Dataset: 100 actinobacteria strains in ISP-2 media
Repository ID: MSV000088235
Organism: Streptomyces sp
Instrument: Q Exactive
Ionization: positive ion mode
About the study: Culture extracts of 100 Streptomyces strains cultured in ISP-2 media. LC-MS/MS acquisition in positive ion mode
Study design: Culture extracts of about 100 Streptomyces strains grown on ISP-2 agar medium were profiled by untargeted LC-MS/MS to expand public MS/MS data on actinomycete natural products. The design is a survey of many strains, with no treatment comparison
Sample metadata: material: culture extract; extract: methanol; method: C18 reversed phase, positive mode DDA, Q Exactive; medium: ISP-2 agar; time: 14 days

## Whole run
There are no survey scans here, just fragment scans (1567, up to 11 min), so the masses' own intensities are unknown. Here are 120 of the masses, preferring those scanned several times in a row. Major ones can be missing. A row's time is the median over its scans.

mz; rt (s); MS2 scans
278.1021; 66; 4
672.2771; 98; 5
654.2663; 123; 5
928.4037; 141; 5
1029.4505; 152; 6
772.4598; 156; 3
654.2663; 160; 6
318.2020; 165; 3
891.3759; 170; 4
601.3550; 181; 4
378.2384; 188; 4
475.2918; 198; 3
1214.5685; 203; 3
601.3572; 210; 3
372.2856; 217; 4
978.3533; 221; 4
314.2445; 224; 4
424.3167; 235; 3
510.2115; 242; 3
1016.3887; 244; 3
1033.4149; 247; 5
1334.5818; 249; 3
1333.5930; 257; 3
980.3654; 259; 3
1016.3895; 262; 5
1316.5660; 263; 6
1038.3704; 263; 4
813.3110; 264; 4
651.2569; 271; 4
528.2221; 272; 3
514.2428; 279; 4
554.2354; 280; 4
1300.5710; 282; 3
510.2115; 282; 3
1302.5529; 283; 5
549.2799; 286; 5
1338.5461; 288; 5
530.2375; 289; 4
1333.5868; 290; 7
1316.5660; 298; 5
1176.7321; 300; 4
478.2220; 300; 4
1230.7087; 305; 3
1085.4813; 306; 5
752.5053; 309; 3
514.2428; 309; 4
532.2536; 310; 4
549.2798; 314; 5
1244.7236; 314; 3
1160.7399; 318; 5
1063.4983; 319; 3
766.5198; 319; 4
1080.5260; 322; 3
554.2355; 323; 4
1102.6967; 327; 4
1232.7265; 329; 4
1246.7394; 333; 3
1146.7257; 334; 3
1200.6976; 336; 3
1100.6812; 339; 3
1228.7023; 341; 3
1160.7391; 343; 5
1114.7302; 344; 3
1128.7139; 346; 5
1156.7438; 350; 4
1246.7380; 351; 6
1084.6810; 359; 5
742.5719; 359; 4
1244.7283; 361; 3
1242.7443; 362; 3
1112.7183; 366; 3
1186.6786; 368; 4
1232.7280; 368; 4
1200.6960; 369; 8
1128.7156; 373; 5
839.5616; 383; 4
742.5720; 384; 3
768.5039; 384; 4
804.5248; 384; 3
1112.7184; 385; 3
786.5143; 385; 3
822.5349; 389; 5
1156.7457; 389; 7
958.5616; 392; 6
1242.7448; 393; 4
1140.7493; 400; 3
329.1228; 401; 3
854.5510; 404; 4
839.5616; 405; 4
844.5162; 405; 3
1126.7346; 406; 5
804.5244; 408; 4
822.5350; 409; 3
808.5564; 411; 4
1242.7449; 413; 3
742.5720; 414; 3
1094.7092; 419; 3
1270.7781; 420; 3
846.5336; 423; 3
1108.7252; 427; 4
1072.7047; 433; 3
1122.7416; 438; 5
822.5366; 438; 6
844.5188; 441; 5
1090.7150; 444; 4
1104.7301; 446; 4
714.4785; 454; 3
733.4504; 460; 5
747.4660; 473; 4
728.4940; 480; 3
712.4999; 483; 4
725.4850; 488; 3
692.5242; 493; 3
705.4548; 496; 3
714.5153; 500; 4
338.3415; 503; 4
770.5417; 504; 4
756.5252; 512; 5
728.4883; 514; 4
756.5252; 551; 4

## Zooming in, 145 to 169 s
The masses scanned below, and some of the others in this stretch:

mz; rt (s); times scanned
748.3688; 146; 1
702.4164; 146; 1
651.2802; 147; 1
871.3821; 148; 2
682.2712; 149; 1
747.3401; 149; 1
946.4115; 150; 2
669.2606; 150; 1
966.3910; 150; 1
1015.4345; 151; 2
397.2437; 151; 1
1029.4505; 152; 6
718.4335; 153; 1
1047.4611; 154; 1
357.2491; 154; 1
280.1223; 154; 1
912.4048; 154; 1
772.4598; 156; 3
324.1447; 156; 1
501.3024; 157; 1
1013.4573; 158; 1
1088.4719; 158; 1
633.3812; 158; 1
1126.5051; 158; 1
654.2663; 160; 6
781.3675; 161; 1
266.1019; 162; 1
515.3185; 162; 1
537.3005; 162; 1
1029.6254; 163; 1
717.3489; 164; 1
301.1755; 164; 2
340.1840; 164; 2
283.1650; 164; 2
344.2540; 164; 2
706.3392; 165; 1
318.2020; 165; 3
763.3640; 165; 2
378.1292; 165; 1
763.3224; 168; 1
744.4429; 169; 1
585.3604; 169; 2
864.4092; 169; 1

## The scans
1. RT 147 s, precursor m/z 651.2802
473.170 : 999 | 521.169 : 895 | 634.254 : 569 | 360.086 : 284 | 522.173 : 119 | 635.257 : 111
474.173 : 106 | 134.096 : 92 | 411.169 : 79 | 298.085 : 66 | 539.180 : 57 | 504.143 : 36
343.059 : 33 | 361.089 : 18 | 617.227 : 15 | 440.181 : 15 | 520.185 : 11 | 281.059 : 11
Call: Losses from the precursor: NH3 to 634.254. Formula candidates: C37H39N4O7+, score 0.61. Under C37H39N4O7+: assigned ions: 634.254 C37H36N3O7+, 539.180 C31H27N2O7+, 521.169 C31H25N2O6+, 473.170 C27H25N2O6+, 411.169 C26H23N2O3+, 360.086 C21H14NO5+, 298.085 C20H12NO2+, 134.096 C9H12N+. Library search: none.

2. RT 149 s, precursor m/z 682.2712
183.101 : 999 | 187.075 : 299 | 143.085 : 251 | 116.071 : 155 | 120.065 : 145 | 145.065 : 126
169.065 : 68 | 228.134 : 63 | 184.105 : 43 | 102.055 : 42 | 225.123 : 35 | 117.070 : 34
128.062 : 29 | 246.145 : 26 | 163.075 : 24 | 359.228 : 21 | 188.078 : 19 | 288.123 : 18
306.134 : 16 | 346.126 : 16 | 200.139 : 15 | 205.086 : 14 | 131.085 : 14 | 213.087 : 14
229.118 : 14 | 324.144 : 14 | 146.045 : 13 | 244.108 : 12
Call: By mass alone: 143.085 C11H11+, 120.065 C4H10NO3+, 116.071 C5H10NO2+. No confident formula. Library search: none.

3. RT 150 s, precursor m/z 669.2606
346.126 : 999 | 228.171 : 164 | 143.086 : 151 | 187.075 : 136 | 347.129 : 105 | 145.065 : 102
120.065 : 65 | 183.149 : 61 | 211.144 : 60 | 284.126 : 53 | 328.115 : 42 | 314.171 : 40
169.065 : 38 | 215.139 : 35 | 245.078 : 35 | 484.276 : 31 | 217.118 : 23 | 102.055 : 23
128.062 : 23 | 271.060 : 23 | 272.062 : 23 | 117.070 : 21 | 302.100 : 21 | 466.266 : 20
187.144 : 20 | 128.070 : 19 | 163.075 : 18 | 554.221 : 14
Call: By mass alone: 143.086 C11H11+, 120.065 C4H10NO3+. Formula candidates: C29H41N4O14+, score 0.19. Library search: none.

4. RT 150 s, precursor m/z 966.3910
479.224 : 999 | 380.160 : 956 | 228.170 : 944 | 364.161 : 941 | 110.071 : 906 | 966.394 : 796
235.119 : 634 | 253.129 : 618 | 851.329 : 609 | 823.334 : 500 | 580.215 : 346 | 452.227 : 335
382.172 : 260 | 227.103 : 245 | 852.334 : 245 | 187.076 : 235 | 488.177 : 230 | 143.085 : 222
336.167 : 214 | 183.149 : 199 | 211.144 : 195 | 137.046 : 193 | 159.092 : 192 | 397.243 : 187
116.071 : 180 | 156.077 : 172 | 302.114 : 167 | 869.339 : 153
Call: By mass alone: 159.092 C10H11N2+, 156.077 C6H10N3O2+, 143.085 C11H11+, 137.046 C5H5N4O+, 116.071 C5H10NO2+, 110.071 C5H8N3+. Commonly read as 159.092 (tryptophan immonium), 110.071 (histidine immonium), though other structures fit. No confident formula. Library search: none.

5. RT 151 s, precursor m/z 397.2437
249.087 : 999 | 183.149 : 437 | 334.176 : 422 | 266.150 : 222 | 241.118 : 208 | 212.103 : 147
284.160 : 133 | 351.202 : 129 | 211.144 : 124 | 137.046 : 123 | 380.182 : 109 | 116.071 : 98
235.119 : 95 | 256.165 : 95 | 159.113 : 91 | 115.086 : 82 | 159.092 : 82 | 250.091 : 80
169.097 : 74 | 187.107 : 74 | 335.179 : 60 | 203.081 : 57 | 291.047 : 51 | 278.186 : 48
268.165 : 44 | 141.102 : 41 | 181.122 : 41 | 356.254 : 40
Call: Losses from the precursor: C2H6O to 351.202. By mass alone: 169.097 C8H13N2O2+, 159.113 C7H15N2O2+, 159.092 C10H11N2+, 137.046 C5H5N4O+, 116.071 C5H10NO2+, 115.086 C5H11N2O+. No confident formula. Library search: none.

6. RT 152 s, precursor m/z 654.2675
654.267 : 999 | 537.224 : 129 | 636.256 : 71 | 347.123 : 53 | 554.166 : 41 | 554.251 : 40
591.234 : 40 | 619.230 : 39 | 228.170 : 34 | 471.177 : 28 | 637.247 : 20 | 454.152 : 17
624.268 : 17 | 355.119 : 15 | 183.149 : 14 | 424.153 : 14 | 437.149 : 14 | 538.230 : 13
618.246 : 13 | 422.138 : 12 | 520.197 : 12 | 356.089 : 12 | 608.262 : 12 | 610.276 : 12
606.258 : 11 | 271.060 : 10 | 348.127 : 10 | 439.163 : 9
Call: Formula C31H36FN7O8 ([M+H]+), rings plus double bonds: 17. No structure assigned.
Fragment ions:
183.149 C10H19N2O+
228.170 C11H22N3O2+
422.138 C20H17FN7O3+
424.153 C20H19FN7O3+
454.152 C22H21FN5O5+
554.166 C26H25FN5O8+
591.234 C30H32FN6O6+
608.262 C30H35FN7O6+
610.276 C30H37FN7O6+
618.246 C31H33FN7O6+
619.230 C31H32FN6O7+
636.256 C31H35FN7O7+
654.267 C31H37FN7O8+ precursor

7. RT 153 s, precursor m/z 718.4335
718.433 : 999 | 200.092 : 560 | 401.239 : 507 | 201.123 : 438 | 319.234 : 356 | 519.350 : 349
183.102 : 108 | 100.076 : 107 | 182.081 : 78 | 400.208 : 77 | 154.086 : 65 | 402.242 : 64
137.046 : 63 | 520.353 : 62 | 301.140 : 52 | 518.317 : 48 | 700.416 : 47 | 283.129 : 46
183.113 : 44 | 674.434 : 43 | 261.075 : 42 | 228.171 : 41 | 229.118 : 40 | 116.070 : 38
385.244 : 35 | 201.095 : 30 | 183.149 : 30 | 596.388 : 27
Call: Ion C32H60N7O11+, likely [M+H]+ of C32H59N7O11; structure open.
Fragment ions:
100.076 C5H10NO+
116.070 C5H10NO2+
137.046 C5H5N4O+
154.086 C8H12NO2+
182.081 C9H12NO3+
183.102 C10H15O3+
183.113 C9H15N2O2+
183.149 C10H19N2O+
200.092 C9H14NO4+
201.123 C9H17N2O3+
228.171 C11H22N3O2+
229.118 C10H17N2O4+
261.075 C14H13O5+
283.129 C13H19N2O5+
319.234 C14H31N4O4+
385.244 C18H33N4O5+
400.208 C18H30N3O7+
401.239 C18H33N4O6+
518.317 C23H44N5O8+
519.350 C23H47N6O7+
718.433 C32H60N7O11+ precursor

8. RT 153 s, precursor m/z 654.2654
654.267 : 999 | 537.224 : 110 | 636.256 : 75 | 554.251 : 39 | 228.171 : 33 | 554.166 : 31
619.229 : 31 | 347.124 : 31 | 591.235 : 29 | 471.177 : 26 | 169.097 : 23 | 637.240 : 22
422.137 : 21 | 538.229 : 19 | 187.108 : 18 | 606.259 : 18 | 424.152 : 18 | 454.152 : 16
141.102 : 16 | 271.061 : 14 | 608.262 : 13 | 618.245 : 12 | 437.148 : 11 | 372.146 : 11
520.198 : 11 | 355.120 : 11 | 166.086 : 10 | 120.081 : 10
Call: Losses from the precursor: NH3 to 637.240, H2O to 636.256, H2O + NH3 to 619.229, 2 H2O to 618.245. By mass alone: 169.097 C8H13N2O2+, 166.086 C9H12NO2+, 141.102 C7H13N2O+, 120.081 C8H10N+. Formula candidates: C34H36N7O7+, score 0.13; C34H44N3O6S2+, score 0.09. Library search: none.

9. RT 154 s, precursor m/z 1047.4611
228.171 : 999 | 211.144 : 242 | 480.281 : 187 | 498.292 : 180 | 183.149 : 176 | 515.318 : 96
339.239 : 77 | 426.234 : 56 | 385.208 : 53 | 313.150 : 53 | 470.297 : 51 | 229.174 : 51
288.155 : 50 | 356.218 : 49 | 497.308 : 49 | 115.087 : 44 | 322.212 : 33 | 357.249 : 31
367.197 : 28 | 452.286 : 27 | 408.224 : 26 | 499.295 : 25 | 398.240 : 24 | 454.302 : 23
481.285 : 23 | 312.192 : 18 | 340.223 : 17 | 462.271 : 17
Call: Best ion formula, uncertain: C50H64N12NaO12+. Another ion of the same compound would help confirm this.
Fragment ions:
115.087 C5H11N2O+
183.149 C10H19N2O+
211.144 C11H19N2O2+
228.171 C11H22N3O2+
339.239 C17H31N4O3+
356.218 C17H30N3O5+

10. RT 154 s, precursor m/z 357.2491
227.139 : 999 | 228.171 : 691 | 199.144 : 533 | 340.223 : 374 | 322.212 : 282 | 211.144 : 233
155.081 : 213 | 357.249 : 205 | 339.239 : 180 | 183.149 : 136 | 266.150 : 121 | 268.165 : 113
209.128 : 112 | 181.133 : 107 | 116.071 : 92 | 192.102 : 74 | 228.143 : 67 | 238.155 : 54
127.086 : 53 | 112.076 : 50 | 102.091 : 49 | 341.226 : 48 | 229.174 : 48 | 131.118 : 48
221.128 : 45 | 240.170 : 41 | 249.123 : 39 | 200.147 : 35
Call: The ion is C17H33N4O4+. Likely class: Carboxylic acids and derivatives.
Fragment ions:
102.091 C5H12NO+
112.076 C6H10NO+
116.071 C5H10NO2+
127.086 C6H11N2O+
131.118 C6H15N2O+
155.081 C7H11N2O2+
181.133 C10H17N2O+
183.149 C10H19N2O+
192.102 C11H14NO2+
199.144 C10H19N2O2+
209.128 C11H17N2O2+
211.144 C11H19N2O2+
227.139 C11H19N2O3+
228.171 C11H22N3O2+
238.155 C12H20N3O2+
240.170 C12H22N3O2+
268.165 C13H22N3O3+
322.212 C17H28N3O3+
339.239 C17H31N4O3+
340.223 C17H30N3O4+
357.249 C17H33N4O4+ precursor

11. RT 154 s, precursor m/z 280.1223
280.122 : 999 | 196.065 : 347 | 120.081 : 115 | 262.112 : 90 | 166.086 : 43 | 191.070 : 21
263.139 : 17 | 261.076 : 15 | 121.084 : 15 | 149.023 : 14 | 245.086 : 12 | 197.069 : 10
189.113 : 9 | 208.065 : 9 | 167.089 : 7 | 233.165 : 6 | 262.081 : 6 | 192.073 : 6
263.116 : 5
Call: Ion C12H18N5OS+, likely [M+H]+ of C12H17N5OS; structure open.
Possible structures for C12H17N5OS [M+H]+ (probability):
0.41 CSc1nc(NCC=C(C)CO)c2c(ncn2C)n1
0.06 CSc1nc(N(C)CC=C(C)CO)c2[nH]cnc2n1 (in silico)
0.53 something else
Fragment ions:
120.081 C8H10N+
196.065 C7H10N5S+
262.112 C12H16N5S+
280.122 C12H18N5OS+ precursor

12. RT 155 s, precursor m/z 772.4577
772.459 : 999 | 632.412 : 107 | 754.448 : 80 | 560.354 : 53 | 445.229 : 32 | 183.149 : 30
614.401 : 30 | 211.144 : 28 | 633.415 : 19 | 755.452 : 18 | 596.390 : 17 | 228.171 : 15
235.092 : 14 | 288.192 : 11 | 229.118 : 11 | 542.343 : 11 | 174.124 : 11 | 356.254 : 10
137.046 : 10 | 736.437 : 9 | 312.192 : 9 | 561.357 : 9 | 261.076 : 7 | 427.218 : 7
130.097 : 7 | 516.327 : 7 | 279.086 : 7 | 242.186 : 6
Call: Losses from the precursor: H2O to 754.448. By mass alone: 174.124 C7H16N3O2+, 137.046 C5H5N4O+, 130.097 C5H12N3O+. No confident formula. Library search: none.

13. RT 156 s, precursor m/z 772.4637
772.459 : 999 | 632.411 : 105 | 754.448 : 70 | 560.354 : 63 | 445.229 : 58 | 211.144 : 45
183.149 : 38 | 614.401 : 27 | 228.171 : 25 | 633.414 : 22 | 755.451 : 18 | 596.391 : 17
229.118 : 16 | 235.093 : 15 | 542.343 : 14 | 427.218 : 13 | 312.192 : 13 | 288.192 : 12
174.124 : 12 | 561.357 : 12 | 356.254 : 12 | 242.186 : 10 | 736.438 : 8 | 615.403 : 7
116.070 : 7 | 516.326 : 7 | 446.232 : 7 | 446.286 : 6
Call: By mass alone: 174.124 C7H16N3O2+, 116.070 C5H10NO2+. No confident formula. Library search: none.

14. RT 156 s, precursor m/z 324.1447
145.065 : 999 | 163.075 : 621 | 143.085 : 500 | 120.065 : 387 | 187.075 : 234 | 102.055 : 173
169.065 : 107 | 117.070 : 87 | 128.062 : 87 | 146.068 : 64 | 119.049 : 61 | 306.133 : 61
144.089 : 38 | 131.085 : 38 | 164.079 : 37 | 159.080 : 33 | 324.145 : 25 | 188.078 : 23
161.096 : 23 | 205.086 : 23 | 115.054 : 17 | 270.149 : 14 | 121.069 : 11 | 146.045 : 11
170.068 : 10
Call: Ion C16H22NO6+, likely [M+H]+ of C16H21NO6; structure open.
Fragment ions:
102.055 C4H8NO2+
117.070 C9H9+
119.049 C8H7O+
120.065 C4H10NO3+
143.085 C11H11+
145.065 C10H9O+
163.075 C10H11O2+
169.065 C12H9O+
187.075 C12H11O2+
306.133 C16H20NO5+
324.145 C16H22NO6+ precursor

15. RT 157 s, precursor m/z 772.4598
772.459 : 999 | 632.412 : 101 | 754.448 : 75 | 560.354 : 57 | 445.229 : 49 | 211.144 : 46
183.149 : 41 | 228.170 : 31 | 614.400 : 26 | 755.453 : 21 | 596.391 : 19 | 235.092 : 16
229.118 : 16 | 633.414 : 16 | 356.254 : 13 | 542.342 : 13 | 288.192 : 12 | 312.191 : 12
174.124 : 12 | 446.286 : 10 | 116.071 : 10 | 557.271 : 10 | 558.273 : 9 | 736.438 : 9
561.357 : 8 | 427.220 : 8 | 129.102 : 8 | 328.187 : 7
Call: Losses from the precursor: H2O to 754.448. By mass alone: 174.124 C7H16N3O2+, 129.102 C6H13N2O+, 116.071 C5H10NO2+. No confident formula. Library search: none.

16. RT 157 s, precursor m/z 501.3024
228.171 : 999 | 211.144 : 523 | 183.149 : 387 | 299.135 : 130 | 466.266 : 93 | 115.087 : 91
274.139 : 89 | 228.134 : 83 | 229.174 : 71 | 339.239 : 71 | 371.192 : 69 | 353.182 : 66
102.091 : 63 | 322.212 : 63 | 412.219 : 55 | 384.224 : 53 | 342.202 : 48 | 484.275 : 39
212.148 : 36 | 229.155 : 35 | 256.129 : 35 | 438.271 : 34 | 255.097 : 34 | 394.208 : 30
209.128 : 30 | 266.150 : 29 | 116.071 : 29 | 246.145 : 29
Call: Best ion formula, uncertain: C22H41N6O7+.
Fragment ions:
102.091 C5H12NO+
115.087 C5H11N2O+
183.149 C10H19N2O+
211.144 C11H19N2O2+
228.134 C10H18N3O3+
228.171 C11H22N3O2+
274.139 C11H20N3O5+
299.135 C12H19N4O5+
322.212 C17H28N3O3+
339.239 C17H31N4O3+
342.202 C16H28N3O5+
353.182 C16H25N4O5+
371.192 C16H27N4O6+
384.224 C17H30N5O5+
412.219 C18H30N5O6+
466.266 C22H36N5O6+

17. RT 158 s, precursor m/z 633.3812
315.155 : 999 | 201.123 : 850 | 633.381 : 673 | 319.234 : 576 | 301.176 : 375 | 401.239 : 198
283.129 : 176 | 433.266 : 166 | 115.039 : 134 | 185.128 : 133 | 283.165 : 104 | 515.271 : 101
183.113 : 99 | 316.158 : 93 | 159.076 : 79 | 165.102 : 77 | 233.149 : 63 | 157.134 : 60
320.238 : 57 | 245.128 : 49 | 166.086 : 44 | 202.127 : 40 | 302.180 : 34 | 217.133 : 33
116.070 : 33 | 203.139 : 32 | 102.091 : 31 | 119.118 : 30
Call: Ion C28H53N6O10+, likely [M+H]+ of C28H52N6O10; structure open. Likely class: Fatty Acyls.
Fragment ions:
115.039 C5H7O3+
157.134 C8H17N2O+
159.076 C6H11N2O3+
165.102 C9H13N2O+
166.086 C9H12NO2+
183.113 C9H15N2O2+
185.128 C9H17N2O2+
201.123 C9H17N2O3+
233.149 C10H21N2O4+
245.128 C14H17N2O2+
283.129 C13H19N2O5+
283.165 C14H23N2O4+
301.176 C14H25N2O5+
315.155 C14H23N2O6+
319.234 C14H31N4O4+
401.239 C18H33N4O6+
433.266 C19H37N4O7+
515.271 C23H39N4O9+
633.381 C28H53N6O10+ precursor

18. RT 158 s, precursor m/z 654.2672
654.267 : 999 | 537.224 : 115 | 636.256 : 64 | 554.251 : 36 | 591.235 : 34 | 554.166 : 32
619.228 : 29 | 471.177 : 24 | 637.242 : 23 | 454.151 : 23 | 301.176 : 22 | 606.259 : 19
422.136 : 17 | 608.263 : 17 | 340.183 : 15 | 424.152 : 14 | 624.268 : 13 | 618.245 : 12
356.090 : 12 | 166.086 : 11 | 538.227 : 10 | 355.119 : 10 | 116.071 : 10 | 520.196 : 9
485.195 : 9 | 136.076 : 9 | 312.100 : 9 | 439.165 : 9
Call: Losses from the precursor: NH3 to 637.242, H2O to 636.256, 2 H2O to 618.245, CH2O2 to 608.263. By mass alone: 136.076 C8H10NO+, 116.071 C5H10NO2+. No confident formula. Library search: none.

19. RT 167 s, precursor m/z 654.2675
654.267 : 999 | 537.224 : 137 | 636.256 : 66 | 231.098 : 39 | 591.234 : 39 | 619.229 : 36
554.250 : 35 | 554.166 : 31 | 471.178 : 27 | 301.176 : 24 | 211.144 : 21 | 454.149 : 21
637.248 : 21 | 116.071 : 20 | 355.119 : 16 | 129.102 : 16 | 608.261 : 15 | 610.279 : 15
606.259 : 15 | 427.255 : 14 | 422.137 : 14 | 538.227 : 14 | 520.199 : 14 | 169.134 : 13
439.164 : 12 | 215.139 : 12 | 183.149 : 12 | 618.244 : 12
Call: Losses from the precursor: H2O to 636.256, CO2 to 610.279, CH2O2 to 608.261. By mass alone: 169.134 C9H17N2O+, 129.102 C6H13N2O+, 116.071 C5H10NO2+. No confident formula. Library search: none.

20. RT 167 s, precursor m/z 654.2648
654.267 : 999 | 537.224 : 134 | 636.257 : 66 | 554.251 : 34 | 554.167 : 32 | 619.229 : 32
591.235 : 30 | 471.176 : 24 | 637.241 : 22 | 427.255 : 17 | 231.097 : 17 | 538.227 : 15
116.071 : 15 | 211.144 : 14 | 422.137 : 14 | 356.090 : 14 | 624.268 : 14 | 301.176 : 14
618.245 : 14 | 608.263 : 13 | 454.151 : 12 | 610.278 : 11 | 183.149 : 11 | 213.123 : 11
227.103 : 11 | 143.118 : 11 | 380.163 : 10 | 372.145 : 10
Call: Losses from the precursor: 2 H2O to 618.245. Formula candidates: C32H38F2N7O4S+, score 0.90. The first would be C32H37F2N7O4S as [M+H]+. Under C32H38F2N7O4S+: fragments: 637.241 C32H35F2N6O4S+, 636.257 C32H36F2N7O3S+, 619.229 C32H33F2N6O3S+, 618.245 C32H34F2N7O2S+, 610.278 C31H38F2N7O2S+, 608.263 C31H36F2N7O2S+, 591.235 C31H33F2N6O2S+, 554.167 C27H26F2N5O4S+, 183.149 C10H19N2O+, 143.118 C7H15N2O+, 116.071 C5H10NO2+. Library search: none.

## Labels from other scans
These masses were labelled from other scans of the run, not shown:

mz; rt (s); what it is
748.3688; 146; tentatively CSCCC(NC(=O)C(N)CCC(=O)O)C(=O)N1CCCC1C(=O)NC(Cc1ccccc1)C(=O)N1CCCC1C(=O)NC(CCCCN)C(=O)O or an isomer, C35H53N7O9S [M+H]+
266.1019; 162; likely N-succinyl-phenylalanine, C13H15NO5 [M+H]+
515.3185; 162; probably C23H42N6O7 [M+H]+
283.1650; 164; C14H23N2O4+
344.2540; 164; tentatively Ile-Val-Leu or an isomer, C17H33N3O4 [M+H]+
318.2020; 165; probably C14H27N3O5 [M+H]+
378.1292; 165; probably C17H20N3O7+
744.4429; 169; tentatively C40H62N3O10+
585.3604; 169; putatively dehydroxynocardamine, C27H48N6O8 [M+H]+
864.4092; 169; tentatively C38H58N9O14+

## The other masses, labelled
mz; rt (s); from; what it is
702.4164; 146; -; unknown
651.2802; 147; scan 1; unknown
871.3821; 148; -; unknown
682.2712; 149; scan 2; unknown
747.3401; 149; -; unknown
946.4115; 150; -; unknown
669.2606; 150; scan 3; unknown
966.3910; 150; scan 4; unknown
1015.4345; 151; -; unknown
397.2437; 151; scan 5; unknown
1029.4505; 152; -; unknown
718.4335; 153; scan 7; probably C32H59N7O11 [M+H]+
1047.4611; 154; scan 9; tentatively C50H64N12NaO12+
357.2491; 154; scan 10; C17H33N4O4+
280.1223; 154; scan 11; probably C12H17N5OS [M+H]+
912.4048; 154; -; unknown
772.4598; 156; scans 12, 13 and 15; unknown
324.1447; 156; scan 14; probably C16H21NO6 [M+H]+
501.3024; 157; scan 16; tentatively C22H41N6O7+
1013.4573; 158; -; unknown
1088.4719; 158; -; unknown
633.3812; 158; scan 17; probably C28H52N6O10 [M+H]+
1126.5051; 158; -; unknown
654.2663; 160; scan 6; probably C31H36FN7O8 [M+H]+
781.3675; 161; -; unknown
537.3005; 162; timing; probably [M+Na]+ of the molecule that gives 515.3185 (C23H42N6O7)
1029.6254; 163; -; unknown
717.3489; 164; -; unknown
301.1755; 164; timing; probably [M+H-NH3]+ of the molecule that gives 318.2020 (C14H27N3O5)
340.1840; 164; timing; probably [M+Na]+ of the molecule that gives 318.2020 (C14H27N3O5)
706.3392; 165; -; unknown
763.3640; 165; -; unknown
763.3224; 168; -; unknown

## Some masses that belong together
- At 162 s, 2 masses probably come from one molecule, C23H42N6O7: 515.3185 [M+H]+ and 537.3005 [M+Na]+.
- At 165 s, 3 masses probably come from one molecule, C14H27N3O5: 318.2020 [M+H]+, 340.1840 [M+Na]+ and 301.1755 [M+H-NH3]+.